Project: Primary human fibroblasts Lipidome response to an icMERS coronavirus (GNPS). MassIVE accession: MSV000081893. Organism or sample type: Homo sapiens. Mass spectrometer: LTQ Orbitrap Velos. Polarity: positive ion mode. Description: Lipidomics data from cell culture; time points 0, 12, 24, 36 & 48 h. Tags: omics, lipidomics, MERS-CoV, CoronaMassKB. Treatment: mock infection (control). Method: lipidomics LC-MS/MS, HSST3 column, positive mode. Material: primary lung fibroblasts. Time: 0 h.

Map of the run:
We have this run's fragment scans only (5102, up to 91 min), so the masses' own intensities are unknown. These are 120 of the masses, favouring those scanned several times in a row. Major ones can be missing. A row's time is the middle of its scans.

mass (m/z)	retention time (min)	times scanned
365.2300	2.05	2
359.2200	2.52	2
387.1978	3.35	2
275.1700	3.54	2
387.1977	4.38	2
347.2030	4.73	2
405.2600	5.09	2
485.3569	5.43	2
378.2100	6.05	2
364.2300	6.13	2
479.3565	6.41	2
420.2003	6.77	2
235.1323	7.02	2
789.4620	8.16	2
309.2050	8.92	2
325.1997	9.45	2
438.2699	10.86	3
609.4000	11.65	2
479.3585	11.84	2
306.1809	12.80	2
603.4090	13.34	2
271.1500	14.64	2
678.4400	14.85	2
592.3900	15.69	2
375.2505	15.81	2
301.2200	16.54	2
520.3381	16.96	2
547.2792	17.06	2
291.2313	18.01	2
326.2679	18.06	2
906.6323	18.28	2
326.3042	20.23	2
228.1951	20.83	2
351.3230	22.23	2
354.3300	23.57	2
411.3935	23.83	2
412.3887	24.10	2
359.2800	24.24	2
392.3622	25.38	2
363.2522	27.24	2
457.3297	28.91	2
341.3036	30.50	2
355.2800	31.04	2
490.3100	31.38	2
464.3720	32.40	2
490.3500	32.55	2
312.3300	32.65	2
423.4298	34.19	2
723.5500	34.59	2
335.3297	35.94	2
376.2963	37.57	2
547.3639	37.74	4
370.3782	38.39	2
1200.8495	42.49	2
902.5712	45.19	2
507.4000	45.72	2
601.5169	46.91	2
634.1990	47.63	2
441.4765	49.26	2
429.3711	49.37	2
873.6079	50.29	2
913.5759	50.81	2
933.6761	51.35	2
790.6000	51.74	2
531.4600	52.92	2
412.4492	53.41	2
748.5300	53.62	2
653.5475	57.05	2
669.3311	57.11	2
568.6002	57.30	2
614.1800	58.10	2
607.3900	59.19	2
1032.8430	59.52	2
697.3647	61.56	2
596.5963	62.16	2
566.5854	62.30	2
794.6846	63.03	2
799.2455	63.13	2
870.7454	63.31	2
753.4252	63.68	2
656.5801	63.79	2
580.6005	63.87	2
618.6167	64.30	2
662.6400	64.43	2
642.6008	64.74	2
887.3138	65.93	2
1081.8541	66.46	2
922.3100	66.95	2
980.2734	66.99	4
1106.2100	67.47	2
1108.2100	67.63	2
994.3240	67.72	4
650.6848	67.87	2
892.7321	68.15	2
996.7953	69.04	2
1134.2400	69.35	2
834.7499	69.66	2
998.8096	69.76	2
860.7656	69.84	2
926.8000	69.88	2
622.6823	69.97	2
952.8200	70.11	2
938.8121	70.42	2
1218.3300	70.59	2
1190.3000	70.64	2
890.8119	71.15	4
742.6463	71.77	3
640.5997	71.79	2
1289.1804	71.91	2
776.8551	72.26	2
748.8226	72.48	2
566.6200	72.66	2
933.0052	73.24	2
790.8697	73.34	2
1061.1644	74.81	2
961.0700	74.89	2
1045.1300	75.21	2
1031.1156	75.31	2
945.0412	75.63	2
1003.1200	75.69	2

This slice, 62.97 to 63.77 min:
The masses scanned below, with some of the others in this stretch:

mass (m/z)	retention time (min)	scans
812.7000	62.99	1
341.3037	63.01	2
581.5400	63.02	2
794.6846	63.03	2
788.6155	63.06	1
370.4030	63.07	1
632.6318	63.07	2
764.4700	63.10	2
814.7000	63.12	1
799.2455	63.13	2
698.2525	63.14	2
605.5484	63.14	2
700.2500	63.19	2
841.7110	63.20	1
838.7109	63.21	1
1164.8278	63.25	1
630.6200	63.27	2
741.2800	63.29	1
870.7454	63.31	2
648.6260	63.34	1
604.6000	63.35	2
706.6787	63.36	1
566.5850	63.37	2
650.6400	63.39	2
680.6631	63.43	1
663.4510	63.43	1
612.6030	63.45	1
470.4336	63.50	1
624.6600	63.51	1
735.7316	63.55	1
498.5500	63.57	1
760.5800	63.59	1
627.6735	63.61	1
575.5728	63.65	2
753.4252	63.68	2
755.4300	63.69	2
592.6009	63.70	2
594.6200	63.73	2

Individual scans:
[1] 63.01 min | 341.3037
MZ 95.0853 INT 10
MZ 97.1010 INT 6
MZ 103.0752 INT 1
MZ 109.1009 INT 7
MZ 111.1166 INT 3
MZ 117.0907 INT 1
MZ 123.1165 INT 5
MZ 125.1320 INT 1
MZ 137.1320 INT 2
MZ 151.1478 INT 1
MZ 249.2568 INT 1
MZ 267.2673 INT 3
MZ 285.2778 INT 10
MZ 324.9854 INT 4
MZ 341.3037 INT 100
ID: Probably MG 18:0, C21H42O4, as [M+H-H2O]+. Estimated probability 0.83.
Peak assignments: 95.0853 = C7H11+; 97.1010 = C7H13+; 103.0752 = C5H11O2+; 109.1009 = C8H13+; 111.1166 = C8H15+; 117.0907 = C6H13O2+; 123.1165 = C9H15+; 125.1320 = C9H17+; 137.1320 = C10H17+; 151.1478 = C11H19+; 249.2568 = C18H33+; 267.2673 = C18H35O+; 285.2778 = C18H37O2+; 341.3037 = C21H41O3+ (precursor)

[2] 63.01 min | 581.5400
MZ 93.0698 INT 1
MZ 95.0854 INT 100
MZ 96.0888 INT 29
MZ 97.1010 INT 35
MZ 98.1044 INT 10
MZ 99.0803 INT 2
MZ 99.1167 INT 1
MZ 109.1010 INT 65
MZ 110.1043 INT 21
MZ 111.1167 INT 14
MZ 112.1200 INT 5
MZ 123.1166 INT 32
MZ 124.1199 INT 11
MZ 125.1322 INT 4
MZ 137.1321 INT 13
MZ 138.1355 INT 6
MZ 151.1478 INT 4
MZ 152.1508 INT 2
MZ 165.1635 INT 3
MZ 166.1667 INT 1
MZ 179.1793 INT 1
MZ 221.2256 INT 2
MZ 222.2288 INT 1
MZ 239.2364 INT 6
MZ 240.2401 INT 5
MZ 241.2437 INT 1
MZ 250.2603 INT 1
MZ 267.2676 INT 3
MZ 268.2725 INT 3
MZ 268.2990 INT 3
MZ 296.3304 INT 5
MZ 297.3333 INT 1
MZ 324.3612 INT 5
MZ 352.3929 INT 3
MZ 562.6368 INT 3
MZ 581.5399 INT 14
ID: Ion formula probably C37H71O4+. What was isolated is the M+2 isotope of that ion. Estimated probability 0.65.

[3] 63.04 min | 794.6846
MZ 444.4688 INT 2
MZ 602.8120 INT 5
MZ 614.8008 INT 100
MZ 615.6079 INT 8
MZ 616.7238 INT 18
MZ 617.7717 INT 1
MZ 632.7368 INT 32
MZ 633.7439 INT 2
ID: Composition C48H92NO7+; not identified further. A better scan would help confirm this. Some main peaks are unassigned, so the spectrum may be mixed.

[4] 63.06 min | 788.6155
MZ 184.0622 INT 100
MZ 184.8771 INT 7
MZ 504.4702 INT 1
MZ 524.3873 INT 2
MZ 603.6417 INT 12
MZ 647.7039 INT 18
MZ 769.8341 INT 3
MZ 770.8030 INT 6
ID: Ion formula probably C44H87NO8P+. A better scan would help confirm this.

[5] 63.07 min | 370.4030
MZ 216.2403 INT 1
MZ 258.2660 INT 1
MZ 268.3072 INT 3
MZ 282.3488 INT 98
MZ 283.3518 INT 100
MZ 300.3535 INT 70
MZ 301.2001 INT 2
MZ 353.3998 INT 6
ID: Composition C24H52NO+; not identified further. A better scan would help confirm this. Some main peaks are unassigned, so the spectrum may be mixed.

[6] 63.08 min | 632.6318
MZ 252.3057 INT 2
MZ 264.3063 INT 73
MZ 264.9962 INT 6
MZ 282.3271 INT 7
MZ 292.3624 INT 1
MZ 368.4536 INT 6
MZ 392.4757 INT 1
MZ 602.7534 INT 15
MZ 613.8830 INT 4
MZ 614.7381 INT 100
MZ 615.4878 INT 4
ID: Composition C42H82NO2+; not identified further. A better scan would help confirm this. Some main peaks are unassigned, so the spectrum may be mixed.

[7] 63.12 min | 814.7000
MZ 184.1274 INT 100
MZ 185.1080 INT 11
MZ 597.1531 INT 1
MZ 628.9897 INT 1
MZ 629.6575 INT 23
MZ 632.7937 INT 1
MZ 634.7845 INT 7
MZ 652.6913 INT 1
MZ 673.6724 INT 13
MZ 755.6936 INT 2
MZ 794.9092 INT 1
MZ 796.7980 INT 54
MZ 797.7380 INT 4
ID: Ion formula probably C48H94NO8+. What was isolated is the M+2 isotope of that ion.

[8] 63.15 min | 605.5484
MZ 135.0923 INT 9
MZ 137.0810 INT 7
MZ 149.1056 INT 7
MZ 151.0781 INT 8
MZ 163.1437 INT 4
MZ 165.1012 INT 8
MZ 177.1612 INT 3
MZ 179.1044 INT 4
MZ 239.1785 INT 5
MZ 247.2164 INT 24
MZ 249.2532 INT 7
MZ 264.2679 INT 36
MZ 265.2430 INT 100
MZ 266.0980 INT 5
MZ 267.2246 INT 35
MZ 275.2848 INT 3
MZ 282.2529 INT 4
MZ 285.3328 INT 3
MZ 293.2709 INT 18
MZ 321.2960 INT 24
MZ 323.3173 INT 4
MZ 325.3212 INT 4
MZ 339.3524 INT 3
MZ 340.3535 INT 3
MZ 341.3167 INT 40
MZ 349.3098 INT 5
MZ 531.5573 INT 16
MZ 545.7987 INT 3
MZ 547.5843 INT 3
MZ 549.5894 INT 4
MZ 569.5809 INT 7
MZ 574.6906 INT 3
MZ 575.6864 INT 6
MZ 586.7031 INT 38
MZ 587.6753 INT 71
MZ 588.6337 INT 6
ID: Composition C39H73O4+; not identified further. A better scan would help confirm this.

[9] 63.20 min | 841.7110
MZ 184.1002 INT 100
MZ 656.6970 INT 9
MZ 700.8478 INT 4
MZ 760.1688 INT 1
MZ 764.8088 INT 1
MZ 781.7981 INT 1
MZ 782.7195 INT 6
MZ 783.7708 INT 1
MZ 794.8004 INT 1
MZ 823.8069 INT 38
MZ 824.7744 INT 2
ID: Likely formula C49H97N2O6P ([M+H]+, ion C49H98N2O6P+). Estimated probability 0.84. Class: Sphingolipids. A better scan would help confirm this.

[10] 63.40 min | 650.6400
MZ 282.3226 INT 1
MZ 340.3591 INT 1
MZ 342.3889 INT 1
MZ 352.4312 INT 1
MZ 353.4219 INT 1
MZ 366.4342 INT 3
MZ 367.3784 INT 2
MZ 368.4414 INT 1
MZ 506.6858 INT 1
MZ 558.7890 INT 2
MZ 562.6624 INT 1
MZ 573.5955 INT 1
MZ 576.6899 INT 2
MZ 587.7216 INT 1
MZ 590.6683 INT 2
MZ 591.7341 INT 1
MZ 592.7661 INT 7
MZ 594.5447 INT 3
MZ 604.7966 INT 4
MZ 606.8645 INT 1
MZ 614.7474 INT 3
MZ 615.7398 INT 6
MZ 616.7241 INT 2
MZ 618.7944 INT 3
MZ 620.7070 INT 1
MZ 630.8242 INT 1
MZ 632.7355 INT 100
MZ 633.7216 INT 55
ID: Likely inorganic or metal-containing ion. Estimated probability 0.80.

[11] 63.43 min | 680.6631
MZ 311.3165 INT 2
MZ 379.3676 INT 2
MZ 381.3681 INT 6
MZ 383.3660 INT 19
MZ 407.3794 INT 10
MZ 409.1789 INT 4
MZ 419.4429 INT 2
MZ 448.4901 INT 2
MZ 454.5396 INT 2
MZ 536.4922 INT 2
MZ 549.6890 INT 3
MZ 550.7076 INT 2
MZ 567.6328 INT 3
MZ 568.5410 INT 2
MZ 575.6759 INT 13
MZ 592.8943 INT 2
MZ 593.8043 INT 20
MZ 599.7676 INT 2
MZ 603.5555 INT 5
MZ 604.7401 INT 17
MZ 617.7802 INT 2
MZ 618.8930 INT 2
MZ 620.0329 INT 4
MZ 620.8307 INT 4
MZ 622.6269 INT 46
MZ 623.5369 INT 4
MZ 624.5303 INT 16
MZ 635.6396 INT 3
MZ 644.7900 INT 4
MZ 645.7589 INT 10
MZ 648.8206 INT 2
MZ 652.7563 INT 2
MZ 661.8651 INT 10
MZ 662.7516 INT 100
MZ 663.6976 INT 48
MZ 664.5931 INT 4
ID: Likely inorganic or metal-containing ion. Estimated probability 0.65.

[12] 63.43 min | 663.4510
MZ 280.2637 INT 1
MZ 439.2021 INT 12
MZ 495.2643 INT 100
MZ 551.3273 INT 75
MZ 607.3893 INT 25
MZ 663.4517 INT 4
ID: Likely Tris(2,4-di-tert-butylphenyl)phosphate, CC(C)(C)c1ccc(OP(=O)(Oc2ccc(C(C)(C)C)cc2C(C)(C)C)Oc2ccc(C(C)(C)C)cc2C(C)(C)C)c(C(C)(C)C)c1 or a close isomer (C42H63O4P, [M+H]+). Estimated probability 0.75. Class: Organic phosphoric acids and derivatives.
Ranked candidates for C42H63O4P [M+H]+: Tris(2,4-di-tert-butylphenyl)phosphate, CC(C)(C)c1ccc(OP(=O)(Oc2ccc(C(C)(C)C)cc2C(C)(C)C)Oc2ccc(C(C)(C)C)cc2C(C)(C)C)c(C(C)(C)C)c1: 40%; tris(3,5-ditert-butylphenyl) phosphate, CC(C)(C)c1cc(OP(=O)(Oc2cc(C(C)(C)C)cc(C(C)(C)C)c2)Oc2cc(C(C)(C)C)cc(C(C)(C)C)c2)cc(C(C)(C)C)c1: 4%; none of these: 56%
Peak assignments: 439.2021 = C26H32O4P+; 495.2643 = C30H40O4P+; 551.3273 = C34H48O4P+; 607.3893 = C38H56O4P+; 663.4517 = C42H64O4P+ (precursor)

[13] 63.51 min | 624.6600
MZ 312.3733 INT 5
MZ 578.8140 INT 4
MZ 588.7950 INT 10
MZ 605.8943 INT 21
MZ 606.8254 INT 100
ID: Likely inorganic or metal-containing ion. Estimated probability 0.65.

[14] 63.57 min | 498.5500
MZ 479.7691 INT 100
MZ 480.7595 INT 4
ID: Likely inorganic or metal-containing ion. Estimated probability 0.80.

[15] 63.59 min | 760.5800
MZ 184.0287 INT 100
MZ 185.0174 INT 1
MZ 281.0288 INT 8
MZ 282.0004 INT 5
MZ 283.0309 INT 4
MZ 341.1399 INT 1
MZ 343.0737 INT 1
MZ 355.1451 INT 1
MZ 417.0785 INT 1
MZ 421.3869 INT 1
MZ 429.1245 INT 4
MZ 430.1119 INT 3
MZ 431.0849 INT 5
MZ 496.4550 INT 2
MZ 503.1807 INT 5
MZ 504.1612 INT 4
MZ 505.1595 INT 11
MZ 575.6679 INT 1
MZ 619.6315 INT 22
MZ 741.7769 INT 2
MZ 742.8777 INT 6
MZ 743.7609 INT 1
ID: A weak lead: PA 39:2, C42H79O8P, [M+NH4]+. A better scan would help confirm this. Estimated probability 0.52.
Peak assignments: 184.0287 = C8H9O3P+•

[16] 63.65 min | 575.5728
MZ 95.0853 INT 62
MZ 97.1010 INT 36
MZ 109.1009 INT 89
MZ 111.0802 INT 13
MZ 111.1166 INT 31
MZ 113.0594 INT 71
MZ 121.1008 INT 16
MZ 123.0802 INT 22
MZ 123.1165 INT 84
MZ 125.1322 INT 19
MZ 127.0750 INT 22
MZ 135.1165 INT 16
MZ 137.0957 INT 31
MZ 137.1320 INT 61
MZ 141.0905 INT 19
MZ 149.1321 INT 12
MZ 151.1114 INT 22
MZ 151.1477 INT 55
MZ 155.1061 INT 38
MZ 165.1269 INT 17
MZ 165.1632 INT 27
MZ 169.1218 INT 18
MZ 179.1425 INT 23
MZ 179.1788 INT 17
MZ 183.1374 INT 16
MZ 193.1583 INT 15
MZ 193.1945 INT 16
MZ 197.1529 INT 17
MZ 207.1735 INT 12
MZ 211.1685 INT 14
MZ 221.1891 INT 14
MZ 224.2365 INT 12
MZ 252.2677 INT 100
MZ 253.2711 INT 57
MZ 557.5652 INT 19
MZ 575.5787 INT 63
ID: Ion formula probably C39H75O2+. Estimated probability 0.56.
Peak assignments: 95.0853 = C7H11+; 97.1010 = C7H13+; 109.1009 = C8H13+; 111.0802 = C7H11O+; 111.1166 = C8H15+; 113.0594 = C6H9O2+; 121.1008 = C9H13+; 123.0802 = C8H11O+; 123.1165 = C9H15+; 125.1322 = C9H17+; 127.0750 = C7H11O2+; 135.1165 = C10H15+; 137.0957 = C9H13O+; 137.1320 = C10H17+; 141.0905 = C8H13O2+; 149.1321 = C11H17+; 151.1114 = C10H15O+; 151.1477 = C11H19+; 155.1061 = C9H15O2+; 165.1269 = C11H17O+; 165.1632 = C12H21+; 169.1218 = C10H17O2+; 179.1425 = C12H19O+; 179.1788 = C13H23+; 183.1374 = C11H19O2+; 193.1583 = C13H21O+; 193.1945 = C14H25+; 197.1529 = C12H21O2+; 207.1735 = C14H23O+; 211.1685 = C13H23O2+; 221.1891 = C15H25O+; 557.5652 = C39H73O+; 575.5787 = C39H75O2+ (precursor)

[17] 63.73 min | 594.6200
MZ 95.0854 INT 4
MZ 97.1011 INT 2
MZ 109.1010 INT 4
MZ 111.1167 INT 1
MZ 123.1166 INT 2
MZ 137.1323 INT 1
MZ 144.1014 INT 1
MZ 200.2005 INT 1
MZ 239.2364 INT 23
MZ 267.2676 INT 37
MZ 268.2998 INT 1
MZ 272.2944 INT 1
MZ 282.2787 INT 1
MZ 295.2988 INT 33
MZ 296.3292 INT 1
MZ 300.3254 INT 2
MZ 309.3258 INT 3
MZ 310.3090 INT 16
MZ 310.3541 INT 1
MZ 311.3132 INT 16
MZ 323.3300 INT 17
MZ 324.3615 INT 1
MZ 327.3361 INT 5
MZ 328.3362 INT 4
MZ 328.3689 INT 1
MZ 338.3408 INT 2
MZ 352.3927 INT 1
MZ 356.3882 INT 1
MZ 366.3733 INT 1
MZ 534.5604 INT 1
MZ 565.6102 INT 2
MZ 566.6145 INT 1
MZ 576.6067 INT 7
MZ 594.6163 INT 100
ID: Fragments with one fitting formula: 123.1166 C9H15+, 109.1010 C8H13+, 97.1011 C7H13+, 95.0854 C7H11+.

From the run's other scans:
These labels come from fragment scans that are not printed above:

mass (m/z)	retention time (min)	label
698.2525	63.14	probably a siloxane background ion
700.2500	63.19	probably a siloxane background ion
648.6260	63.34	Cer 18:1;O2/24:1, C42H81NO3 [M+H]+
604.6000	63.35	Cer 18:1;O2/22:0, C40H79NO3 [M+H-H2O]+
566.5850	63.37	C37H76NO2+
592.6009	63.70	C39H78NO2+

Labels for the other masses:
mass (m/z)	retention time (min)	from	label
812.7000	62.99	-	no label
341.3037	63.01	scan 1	likely MG 18:0, C21H42O4 [M+H-H2O]+
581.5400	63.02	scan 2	perhaps an isotope peak of C37H71O4+
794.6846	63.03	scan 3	probably C48H92NO7+ (the spectrum may be mixed)
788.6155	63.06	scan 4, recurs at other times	tentatively C44H87NO8P+ (perhaps background, or a peak's tail)
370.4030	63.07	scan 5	probably C24H52NO+ (the spectrum may be mixed)
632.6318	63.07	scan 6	probably C42H82NO2+ (the spectrum may be mixed)
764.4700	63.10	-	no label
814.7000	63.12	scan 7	perhaps an isotope peak of C48H94NO8+
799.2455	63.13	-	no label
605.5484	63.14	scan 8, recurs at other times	probably C39H73O4+ (perhaps background, or a peak's tail)
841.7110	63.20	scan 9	probably C49H97N2O6P [M+H]+
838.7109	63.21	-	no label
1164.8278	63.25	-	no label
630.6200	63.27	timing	probably [M+H-H2O]+ of the molecule that gives 648.6260 (Cer 18:1;O2/24:1)
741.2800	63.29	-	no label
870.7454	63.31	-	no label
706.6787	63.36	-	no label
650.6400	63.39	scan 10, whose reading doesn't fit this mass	no label
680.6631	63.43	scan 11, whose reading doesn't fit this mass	no label
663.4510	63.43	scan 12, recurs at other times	likely Tris(2,4-di-tert-butylphenyl)phosphate or an isomer, C42H63O4P [M+H]+, usually a lab contaminant (perhaps background, or a peak's tail)
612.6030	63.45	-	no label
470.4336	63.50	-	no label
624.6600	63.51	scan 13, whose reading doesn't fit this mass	no label
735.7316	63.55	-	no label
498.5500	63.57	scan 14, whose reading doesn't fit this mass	no label
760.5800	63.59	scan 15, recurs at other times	tentatively PA 39:2, C42H79O8P [M+NH4]+ (perhaps background, or a peak's tail)
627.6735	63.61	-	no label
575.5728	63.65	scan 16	tentatively C39H75O2+
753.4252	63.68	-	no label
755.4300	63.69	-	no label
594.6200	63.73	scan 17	no label

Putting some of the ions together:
- At 63.34 min, 2 masses probably come from one molecule, Cer 18:1;O2/24:1 (C42H81NO3): 648.6260 [M+H]+ and 630.6200 [M+H-H2O]+.